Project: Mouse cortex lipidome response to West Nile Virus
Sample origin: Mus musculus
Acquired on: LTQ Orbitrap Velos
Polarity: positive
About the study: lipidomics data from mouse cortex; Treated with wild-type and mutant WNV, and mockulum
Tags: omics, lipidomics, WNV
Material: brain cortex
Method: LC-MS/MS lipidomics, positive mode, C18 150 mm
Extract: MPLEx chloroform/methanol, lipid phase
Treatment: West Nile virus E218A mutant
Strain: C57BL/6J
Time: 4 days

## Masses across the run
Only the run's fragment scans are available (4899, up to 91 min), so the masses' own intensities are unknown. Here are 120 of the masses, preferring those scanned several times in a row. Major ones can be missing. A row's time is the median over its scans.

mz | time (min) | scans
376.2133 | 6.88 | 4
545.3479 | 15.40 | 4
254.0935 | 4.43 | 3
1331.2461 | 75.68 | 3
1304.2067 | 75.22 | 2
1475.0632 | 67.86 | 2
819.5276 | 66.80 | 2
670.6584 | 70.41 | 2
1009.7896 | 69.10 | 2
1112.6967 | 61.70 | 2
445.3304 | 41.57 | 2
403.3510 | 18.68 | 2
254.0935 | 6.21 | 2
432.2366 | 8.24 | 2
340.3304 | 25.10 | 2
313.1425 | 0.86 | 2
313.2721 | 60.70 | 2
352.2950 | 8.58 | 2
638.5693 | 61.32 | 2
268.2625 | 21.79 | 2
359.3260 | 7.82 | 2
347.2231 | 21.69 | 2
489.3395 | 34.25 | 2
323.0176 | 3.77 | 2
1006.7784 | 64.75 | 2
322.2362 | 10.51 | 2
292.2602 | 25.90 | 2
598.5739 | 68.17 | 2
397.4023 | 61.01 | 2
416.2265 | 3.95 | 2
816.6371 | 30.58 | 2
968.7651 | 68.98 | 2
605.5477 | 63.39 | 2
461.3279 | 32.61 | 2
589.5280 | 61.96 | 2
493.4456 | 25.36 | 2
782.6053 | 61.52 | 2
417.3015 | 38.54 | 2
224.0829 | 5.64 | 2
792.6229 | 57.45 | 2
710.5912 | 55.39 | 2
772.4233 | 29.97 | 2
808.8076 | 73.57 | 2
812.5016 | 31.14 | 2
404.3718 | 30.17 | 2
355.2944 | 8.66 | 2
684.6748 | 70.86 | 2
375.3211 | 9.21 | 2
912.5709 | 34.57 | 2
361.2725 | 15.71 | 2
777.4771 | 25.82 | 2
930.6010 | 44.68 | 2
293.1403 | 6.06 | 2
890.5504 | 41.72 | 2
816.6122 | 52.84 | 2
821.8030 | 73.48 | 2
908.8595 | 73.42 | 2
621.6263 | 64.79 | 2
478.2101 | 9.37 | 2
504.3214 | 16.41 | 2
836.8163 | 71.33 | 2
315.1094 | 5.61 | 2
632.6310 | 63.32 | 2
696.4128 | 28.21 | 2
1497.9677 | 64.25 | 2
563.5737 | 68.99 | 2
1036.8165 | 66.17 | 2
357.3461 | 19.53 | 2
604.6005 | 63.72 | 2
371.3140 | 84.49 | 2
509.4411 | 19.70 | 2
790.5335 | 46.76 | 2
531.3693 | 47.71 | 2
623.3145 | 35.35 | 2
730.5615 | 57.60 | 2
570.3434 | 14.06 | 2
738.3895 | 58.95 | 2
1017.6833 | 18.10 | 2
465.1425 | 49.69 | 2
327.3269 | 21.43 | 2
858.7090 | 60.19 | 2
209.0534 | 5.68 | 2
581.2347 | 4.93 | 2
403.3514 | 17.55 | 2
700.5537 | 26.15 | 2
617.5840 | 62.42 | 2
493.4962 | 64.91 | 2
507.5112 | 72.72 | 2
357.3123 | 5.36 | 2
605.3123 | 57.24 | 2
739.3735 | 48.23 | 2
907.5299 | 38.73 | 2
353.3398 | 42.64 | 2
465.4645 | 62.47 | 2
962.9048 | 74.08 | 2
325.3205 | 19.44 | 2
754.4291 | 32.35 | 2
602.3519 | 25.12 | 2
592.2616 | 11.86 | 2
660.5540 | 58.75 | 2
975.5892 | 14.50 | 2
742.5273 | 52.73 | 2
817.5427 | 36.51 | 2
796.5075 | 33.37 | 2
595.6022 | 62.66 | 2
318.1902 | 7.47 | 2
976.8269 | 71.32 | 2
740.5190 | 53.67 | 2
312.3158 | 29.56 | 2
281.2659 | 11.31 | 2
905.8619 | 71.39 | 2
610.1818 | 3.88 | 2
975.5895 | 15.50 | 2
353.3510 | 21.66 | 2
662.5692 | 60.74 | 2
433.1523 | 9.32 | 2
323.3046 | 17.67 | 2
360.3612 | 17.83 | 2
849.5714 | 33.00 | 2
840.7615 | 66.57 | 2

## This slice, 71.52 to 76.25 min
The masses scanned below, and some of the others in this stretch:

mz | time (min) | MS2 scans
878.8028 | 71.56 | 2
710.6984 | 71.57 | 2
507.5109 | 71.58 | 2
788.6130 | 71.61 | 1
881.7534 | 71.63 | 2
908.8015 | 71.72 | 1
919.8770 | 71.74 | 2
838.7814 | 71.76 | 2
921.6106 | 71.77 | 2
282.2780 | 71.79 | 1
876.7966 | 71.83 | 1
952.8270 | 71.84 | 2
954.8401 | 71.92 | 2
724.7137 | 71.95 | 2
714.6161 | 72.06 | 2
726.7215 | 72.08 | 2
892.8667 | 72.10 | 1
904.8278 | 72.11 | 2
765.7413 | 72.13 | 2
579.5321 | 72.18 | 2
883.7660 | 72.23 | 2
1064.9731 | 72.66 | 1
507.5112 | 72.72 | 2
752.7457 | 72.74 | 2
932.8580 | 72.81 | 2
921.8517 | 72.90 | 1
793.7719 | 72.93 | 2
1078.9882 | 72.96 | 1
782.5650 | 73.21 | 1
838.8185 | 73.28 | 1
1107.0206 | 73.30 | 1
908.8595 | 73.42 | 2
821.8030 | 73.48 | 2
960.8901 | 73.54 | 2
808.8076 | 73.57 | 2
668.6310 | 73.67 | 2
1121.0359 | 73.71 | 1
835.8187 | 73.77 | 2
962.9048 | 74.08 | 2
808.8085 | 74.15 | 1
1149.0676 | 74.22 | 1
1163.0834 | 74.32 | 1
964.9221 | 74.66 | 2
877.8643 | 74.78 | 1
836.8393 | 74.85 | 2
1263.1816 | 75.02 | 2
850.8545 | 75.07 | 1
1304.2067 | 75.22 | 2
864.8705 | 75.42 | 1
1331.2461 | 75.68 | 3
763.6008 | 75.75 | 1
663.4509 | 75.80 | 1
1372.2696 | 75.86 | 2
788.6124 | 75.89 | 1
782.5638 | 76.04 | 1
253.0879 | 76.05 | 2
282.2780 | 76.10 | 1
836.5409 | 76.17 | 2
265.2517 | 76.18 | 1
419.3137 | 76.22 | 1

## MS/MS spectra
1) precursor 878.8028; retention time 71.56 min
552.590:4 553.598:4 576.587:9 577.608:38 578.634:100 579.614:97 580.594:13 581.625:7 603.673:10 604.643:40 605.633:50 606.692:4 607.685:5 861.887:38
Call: Best ion formula, uncertain: C55H106NO6+. What was isolated is the M+2 isotope of that ion.

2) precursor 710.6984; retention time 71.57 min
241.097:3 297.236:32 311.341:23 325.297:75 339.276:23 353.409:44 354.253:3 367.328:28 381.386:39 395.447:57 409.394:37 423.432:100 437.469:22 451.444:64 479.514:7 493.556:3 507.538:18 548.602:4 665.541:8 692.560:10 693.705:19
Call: Best ion formula, uncertain: C45H92NO4+.

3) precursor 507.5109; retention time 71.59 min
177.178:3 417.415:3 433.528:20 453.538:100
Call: Likely inorganic or metal-containing ion. Estimated probability 0.80.

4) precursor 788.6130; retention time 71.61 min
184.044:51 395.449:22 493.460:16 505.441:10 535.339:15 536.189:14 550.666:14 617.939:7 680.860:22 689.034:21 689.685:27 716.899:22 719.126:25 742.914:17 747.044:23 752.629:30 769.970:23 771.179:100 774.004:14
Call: Best ion formula, uncertain: C44H87NO8P+.

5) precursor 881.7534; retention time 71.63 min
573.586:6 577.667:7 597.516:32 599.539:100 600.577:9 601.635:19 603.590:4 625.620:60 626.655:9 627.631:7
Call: Ion formula C55H102NaO6+; adduct and structure open. This scan alone may not settle the call.

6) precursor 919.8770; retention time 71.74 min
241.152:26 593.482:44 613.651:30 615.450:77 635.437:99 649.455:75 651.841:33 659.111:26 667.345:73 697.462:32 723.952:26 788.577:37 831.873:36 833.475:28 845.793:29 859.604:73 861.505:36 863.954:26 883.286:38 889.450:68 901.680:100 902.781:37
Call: Best ion formula, uncertain: C58H115N2O5+. This scan alone may not settle the call.

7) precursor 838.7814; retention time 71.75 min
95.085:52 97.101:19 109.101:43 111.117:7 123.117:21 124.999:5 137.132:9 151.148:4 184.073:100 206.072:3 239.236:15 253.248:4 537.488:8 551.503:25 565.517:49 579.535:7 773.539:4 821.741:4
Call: triacylglycerol; TG 49:0; C52H100O6; [M+NH4]+.
Peak formulas, by exact mass: 95.085 C7H11+; 97.101 C7H13+; 109.101 C8H13+; 111.117 C8H15+; 123.117 C9H15+; 137.132 C10H17+; 151.148 C11H19+; 239.236 C16H31O+; 537.488 C34H65O4+; 551.503 C35H67O4+; 565.517 C36H69O4+; 579.535 C37H71O4+

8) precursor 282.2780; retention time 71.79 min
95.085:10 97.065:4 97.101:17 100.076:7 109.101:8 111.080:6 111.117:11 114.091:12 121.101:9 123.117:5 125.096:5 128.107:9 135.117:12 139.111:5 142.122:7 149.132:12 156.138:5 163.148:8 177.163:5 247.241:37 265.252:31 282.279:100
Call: Tentatively the lipid FA 18:1 amide (C18H35NO, [M+H]+). Estimated probability 0.53.
Peak formulas, by exact mass: 95.085 C7H11+; 97.065 C6H9O+; 97.101 C7H13+; 100.076 C5H10NO+; 109.101 C8H13+; 111.080 C7H11O+; 111.117 C8H15+; 114.091 C6H12NO+; 121.101 C9H13+; 123.117 C9H15+; 125.096 C8H13O+; 128.107 C7H14NO+; 135.117 C10H15+; 139.111 C9H15O+; 142.122 C8H16NO+; 149.132 C11H17+; 156.138 C9H18NO+; 247.241 C18H31+ (H2O + NH3 lost); 265.252 C18H33O+ (NH3 lost); 282.279 C18H36NO+ precursor

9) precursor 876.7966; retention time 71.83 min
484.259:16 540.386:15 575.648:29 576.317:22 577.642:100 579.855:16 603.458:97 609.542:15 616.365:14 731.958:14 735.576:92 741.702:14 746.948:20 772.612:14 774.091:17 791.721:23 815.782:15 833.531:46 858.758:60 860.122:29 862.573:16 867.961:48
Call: Best ion formula, uncertain: C55H106NO6+.

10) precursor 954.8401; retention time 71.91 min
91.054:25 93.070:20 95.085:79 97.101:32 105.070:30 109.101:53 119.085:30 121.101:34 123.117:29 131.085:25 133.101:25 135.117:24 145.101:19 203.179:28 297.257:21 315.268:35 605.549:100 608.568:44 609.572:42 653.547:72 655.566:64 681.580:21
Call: triacylglycerol; TG 58:5; C61H108O6; [M+NH4]+.
Peak formulas, by exact mass: 91.054 C7H7+; 93.070 C7H9+; 95.085 C7H11+; 97.101 C7H13+; 105.070 C8H9+; 109.101 C8H13+; 119.085 C9H11+; 121.101 C9H13+; 123.117 C9H15+; 131.085 C10H11+; 133.101 C10H13+; 135.117 C10H15+; 145.101 C11H13+; 203.179 C15H23+; 297.257 C22H33+; 315.268 C22H35O+; 605.549 C39H73O4+; 653.547 C43H73O4+; 655.566 C43H75O4+; 681.580 C45H77O4+

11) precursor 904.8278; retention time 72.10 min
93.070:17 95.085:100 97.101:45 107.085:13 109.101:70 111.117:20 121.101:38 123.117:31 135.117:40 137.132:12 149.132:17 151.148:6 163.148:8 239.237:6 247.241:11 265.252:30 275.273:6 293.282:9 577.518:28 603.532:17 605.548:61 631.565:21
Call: Level 3: TG 54:2 | C57H106O6 | [M+NH4]+. Only the total of carbons and double bonds is known.
Peak formulas, by exact mass: 93.070 C7H9+; 95.085 C7H11+; 97.101 C7H13+; 107.085 C8H11+; 109.101 C8H13+; 111.117 C8H15+; 121.101 C9H13+; 123.117 C9H15+; 135.117 C10H15+; 137.132 C10H17+; 149.132 C11H17+; 151.148 C11H19+; 163.148 C12H19+; 239.237 C16H31O+; 247.241 C18H31+; 265.252 C18H33O+; 275.273 C20H35+; 293.282 C20H37O+; 577.518 C37H69O4+; 603.532 C39H71O4+; 605.548 C39H73O4+; 631.565 C41H75O4+

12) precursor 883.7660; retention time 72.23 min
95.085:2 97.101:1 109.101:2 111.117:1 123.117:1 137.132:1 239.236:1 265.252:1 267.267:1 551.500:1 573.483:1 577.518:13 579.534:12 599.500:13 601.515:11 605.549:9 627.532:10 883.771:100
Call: C55H104NaO6+; most likely C55H104O6 as [M+Na]+. No structure assigned. Estimated probability 0.96. Class: Glycerolipids.
Peak formulas, by exact mass: 95.085 C7H11+; 97.101 C7H13+; 109.101 C8H13+; 111.117 C8H15+; 123.117 C9H15+; 137.132 C10H17+; 239.236 C16H31O+; 265.252 C18H33O+; 267.267 C18H35O+; 573.483 C35H66NaO4+; 577.518 C37H69O4+; 599.500 C37H68NaO4+; 601.515 C37H70NaO4+; 627.532 C39H72NaO4+; 883.771 C55H104NaO6+ precursor

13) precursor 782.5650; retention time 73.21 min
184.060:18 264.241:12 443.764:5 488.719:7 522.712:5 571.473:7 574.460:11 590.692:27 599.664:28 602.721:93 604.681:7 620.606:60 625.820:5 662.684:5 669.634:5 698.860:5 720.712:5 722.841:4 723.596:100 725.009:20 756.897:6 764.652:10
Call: Best ion formula, uncertain: C44H81NO8P+.

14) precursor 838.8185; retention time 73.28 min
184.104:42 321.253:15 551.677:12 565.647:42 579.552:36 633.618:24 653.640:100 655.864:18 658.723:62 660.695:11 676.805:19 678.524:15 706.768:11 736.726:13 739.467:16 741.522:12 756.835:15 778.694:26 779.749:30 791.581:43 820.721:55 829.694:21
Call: Best ion formula, uncertain: C53H108NO5+.

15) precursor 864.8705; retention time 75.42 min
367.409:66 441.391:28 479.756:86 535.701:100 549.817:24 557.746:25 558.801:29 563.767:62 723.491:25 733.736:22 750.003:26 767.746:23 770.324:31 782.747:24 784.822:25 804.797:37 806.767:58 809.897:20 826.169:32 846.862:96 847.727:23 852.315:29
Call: Neutral losses: H2O to 846.862.

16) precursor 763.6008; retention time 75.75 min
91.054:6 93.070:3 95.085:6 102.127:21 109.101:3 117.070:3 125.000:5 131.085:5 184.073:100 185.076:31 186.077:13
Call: Fragments with one fitting formula: 102.127 C6H16N+, 95.085 C7H11+, 91.054 C7H7+.

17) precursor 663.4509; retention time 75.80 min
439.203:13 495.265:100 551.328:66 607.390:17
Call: [M+H]+ of C42H63O4P, probably Tris(2,4-di-tert-butylphenyl)phosphate, CC(C)(C)c1ccc(OP(=O)(Oc2ccc(C(C)(C)C)cc2C(C)(C)C)Oc2ccc(C(C)(C)C)cc2C(C)(C)C)c(C(C)(C)C)c1. Estimated probability 0.80. Class: Organic phosphoric acids and derivatives.
Peak formulas, by exact mass: 439.203 C26H32O4P+; 495.265 C30H40O4P+; 551.328 C34H48O4P+; 607.390 C38H56O4P+ (C4H8 lost)
Chance of each structure for C42H63O4P [M+H]+: Tris(2,4-di-tert-butylphenyl)phosphate, CC(C)(C)c1ccc(OP(=O)(Oc2ccc(C(C)(C)C)cc2C(C)(C)C)Oc2ccc(C(C)(C)C)cc2C(C)(C)C)c(C(C)(C)C)c1 (0.80); tris(3,5-ditert-butylphenyl) phosphate, CC(C)(C)c1cc(OP(=O)(Oc2cc(C(C)(C)C)cc(C(C)(C)C)c2)Oc2cc(C(C)(C)C)cc(C(C)(C)C)c2)cc(C(C)(C)C)c1 (0.04); other (0.16)

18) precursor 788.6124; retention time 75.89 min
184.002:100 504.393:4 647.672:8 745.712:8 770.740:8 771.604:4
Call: Best ion formula, uncertain: C44H87NO8P+. This scan alone may not settle the call.

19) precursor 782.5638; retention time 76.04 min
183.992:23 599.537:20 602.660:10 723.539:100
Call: Best ion formula, uncertain: C42H82NNaO8P+. This scan alone may not settle the call.

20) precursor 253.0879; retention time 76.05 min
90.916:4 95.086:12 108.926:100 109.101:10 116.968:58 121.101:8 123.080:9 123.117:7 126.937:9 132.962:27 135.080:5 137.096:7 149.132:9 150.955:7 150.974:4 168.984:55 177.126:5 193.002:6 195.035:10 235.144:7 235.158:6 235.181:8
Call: Fragments with one fitting formula: 149.132 C11H17+, 123.117 C9H15+, 123.080 C8H11O+, 121.101 C9H13+, 109.101 C8H13+, 95.086 C7H11+.

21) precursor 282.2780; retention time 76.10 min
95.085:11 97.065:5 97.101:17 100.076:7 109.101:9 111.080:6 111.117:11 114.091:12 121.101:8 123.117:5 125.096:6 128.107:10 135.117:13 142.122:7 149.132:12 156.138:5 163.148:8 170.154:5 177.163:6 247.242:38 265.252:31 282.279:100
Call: Tentatively the lipid FA 18:1 amide (C18H35NO, [M+H]+). Estimated probability 0.50.
Peak formulas, by exact mass: 95.085 C7H11+; 97.065 C6H9O+; 97.101 C7H13+; 100.076 C5H10NO+; 109.101 C8H13+; 111.080 C7H11O+; 111.117 C8H15+; 114.091 C6H12NO+; 121.101 C9H13+; 123.117 C9H15+; 125.096 C8H13O+; 128.107 C7H14NO+; 135.117 C10H15+; 142.122 C8H16NO+; 149.132 C11H17+; 156.138 C9H18NO+; 170.154 C10H20NO+; 247.242 C18H31+ (H2O + NH3 lost); 265.252 C18H33O+ (NH3 lost); 282.279 C18H36NO+ precursor

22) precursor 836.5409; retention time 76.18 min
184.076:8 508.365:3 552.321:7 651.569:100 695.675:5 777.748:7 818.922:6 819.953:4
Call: Best ion formula, uncertain: C46H79NO10P+. Estimated probability 0.58. Class: Glycerophospholipids.
Peak formulas, by exact mass: 184.076 C12H10NO+; 651.569 C44H75O3+

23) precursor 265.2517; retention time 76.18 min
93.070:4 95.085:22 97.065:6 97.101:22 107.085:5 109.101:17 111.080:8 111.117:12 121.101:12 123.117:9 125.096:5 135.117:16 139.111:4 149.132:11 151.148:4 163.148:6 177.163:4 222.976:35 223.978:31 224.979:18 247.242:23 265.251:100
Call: Ion formula C18H33O+; adduct and structure open. Estimated probability 1.00. Class: Fatty Acyls.
Peak formulas, by exact mass: 93.070 C7H9+; 95.085 C7H11+; 97.065 C6H9O+; 97.101 C7H13+; 107.085 C8H11+; 109.101 C8H13+; 111.080 C7H11O+; 111.117 C8H15+; 121.101 C9H13+; 123.117 C9H15+; 125.096 C8H13O+; 135.117 C10H15+; 139.111 C9H15O+; 149.132 C11H17+; 151.148 C11H19+; 163.148 C12H19+; 177.163 C13H21+ (C5H12O lost); 247.242 C18H31+ (H2O lost); 265.251 C18H33O+ precursor

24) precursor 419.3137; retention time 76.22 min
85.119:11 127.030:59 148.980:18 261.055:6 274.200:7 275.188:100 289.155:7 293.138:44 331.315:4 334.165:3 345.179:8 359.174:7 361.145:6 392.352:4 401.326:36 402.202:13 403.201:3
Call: Best ion formula, uncertain: C26H43O4+. This scan alone may not settle the call. Some main peaks are unassigned, so the spectrum may be mixed.

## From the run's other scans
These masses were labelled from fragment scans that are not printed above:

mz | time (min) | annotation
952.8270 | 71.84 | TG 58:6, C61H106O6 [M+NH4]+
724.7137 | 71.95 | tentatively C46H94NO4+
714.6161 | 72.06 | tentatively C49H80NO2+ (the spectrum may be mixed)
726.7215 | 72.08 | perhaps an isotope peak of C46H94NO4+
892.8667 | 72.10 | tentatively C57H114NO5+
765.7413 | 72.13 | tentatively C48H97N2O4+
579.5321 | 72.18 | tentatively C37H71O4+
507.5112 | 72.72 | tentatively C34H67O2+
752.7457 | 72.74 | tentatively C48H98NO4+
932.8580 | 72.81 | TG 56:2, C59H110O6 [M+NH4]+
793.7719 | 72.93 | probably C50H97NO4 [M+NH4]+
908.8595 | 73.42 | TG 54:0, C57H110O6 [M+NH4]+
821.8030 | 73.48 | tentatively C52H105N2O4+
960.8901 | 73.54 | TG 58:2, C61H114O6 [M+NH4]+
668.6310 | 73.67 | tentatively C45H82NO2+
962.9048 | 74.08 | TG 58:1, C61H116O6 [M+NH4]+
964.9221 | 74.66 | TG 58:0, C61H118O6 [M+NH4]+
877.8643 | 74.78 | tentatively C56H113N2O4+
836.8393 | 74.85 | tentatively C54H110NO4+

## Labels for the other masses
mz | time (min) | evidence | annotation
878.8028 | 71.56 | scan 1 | perhaps an isotope peak of C55H106NO6+
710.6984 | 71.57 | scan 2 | tentatively C45H92NO4+
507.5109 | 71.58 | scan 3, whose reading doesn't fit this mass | unlabelled
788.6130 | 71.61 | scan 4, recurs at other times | tentatively C44H87NO8P+ (perhaps background, or a peak's tail)
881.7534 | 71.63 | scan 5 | probably C55H102NaO6+
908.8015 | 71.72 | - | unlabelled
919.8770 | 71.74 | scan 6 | tentatively C58H115N2O5+
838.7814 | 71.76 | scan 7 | TG 49:0, C52H100O6 [M+NH4]+
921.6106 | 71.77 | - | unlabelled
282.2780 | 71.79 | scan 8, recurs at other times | tentatively FA 18:1 amide, C18H35NO [M+H]+, usually a lab contaminant (perhaps background, or a peak's tail)
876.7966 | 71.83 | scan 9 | tentatively C55H106NO6+
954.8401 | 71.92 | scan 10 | TG 58:5, C61H108O6 [M+NH4]+
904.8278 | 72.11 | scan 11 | TG 54:2, C57H106O6 [M+NH4]+
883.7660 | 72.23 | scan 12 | probably C55H104O6 [M+Na]+
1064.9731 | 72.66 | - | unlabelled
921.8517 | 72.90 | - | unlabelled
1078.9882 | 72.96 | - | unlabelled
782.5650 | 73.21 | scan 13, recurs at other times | tentatively C44H81NO8P+ (perhaps background, or a peak's tail)
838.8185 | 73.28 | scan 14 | tentatively C53H108NO5+
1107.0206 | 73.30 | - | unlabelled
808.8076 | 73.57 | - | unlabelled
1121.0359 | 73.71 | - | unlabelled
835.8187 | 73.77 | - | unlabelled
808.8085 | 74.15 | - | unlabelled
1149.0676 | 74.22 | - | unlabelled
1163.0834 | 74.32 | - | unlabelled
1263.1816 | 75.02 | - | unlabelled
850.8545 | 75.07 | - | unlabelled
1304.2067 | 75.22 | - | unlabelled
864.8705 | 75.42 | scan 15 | unlabelled
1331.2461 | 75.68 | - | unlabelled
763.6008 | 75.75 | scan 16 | unlabelled
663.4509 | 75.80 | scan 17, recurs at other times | likely Tris(2,4-di-tert-butylphenyl)phosphate, C42H63O4P [M+H]+, usually a lab contaminant (perhaps background, or a peak's tail)
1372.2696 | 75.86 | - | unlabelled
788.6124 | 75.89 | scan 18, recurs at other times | tentatively C44H87NO8P+ (perhaps background, or a peak's tail)
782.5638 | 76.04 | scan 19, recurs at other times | tentatively C42H82NNaO8P+ (perhaps background, or a peak's tail)
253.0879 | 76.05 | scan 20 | unlabelled
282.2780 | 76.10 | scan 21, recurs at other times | tentatively FA 18:1 amide, C18H35NO [M+H]+, usually a lab contaminant (perhaps background, or a peak's tail)
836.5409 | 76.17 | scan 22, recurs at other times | tentatively C46H79NO10P+ (perhaps background, or a peak's tail)
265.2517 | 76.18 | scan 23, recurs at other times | C18H33O+ (perhaps background, or a peak's tail)
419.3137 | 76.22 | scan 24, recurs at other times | tentatively C26H43O4+ (the spectrum may be mixed) (perhaps background, or a peak's tail)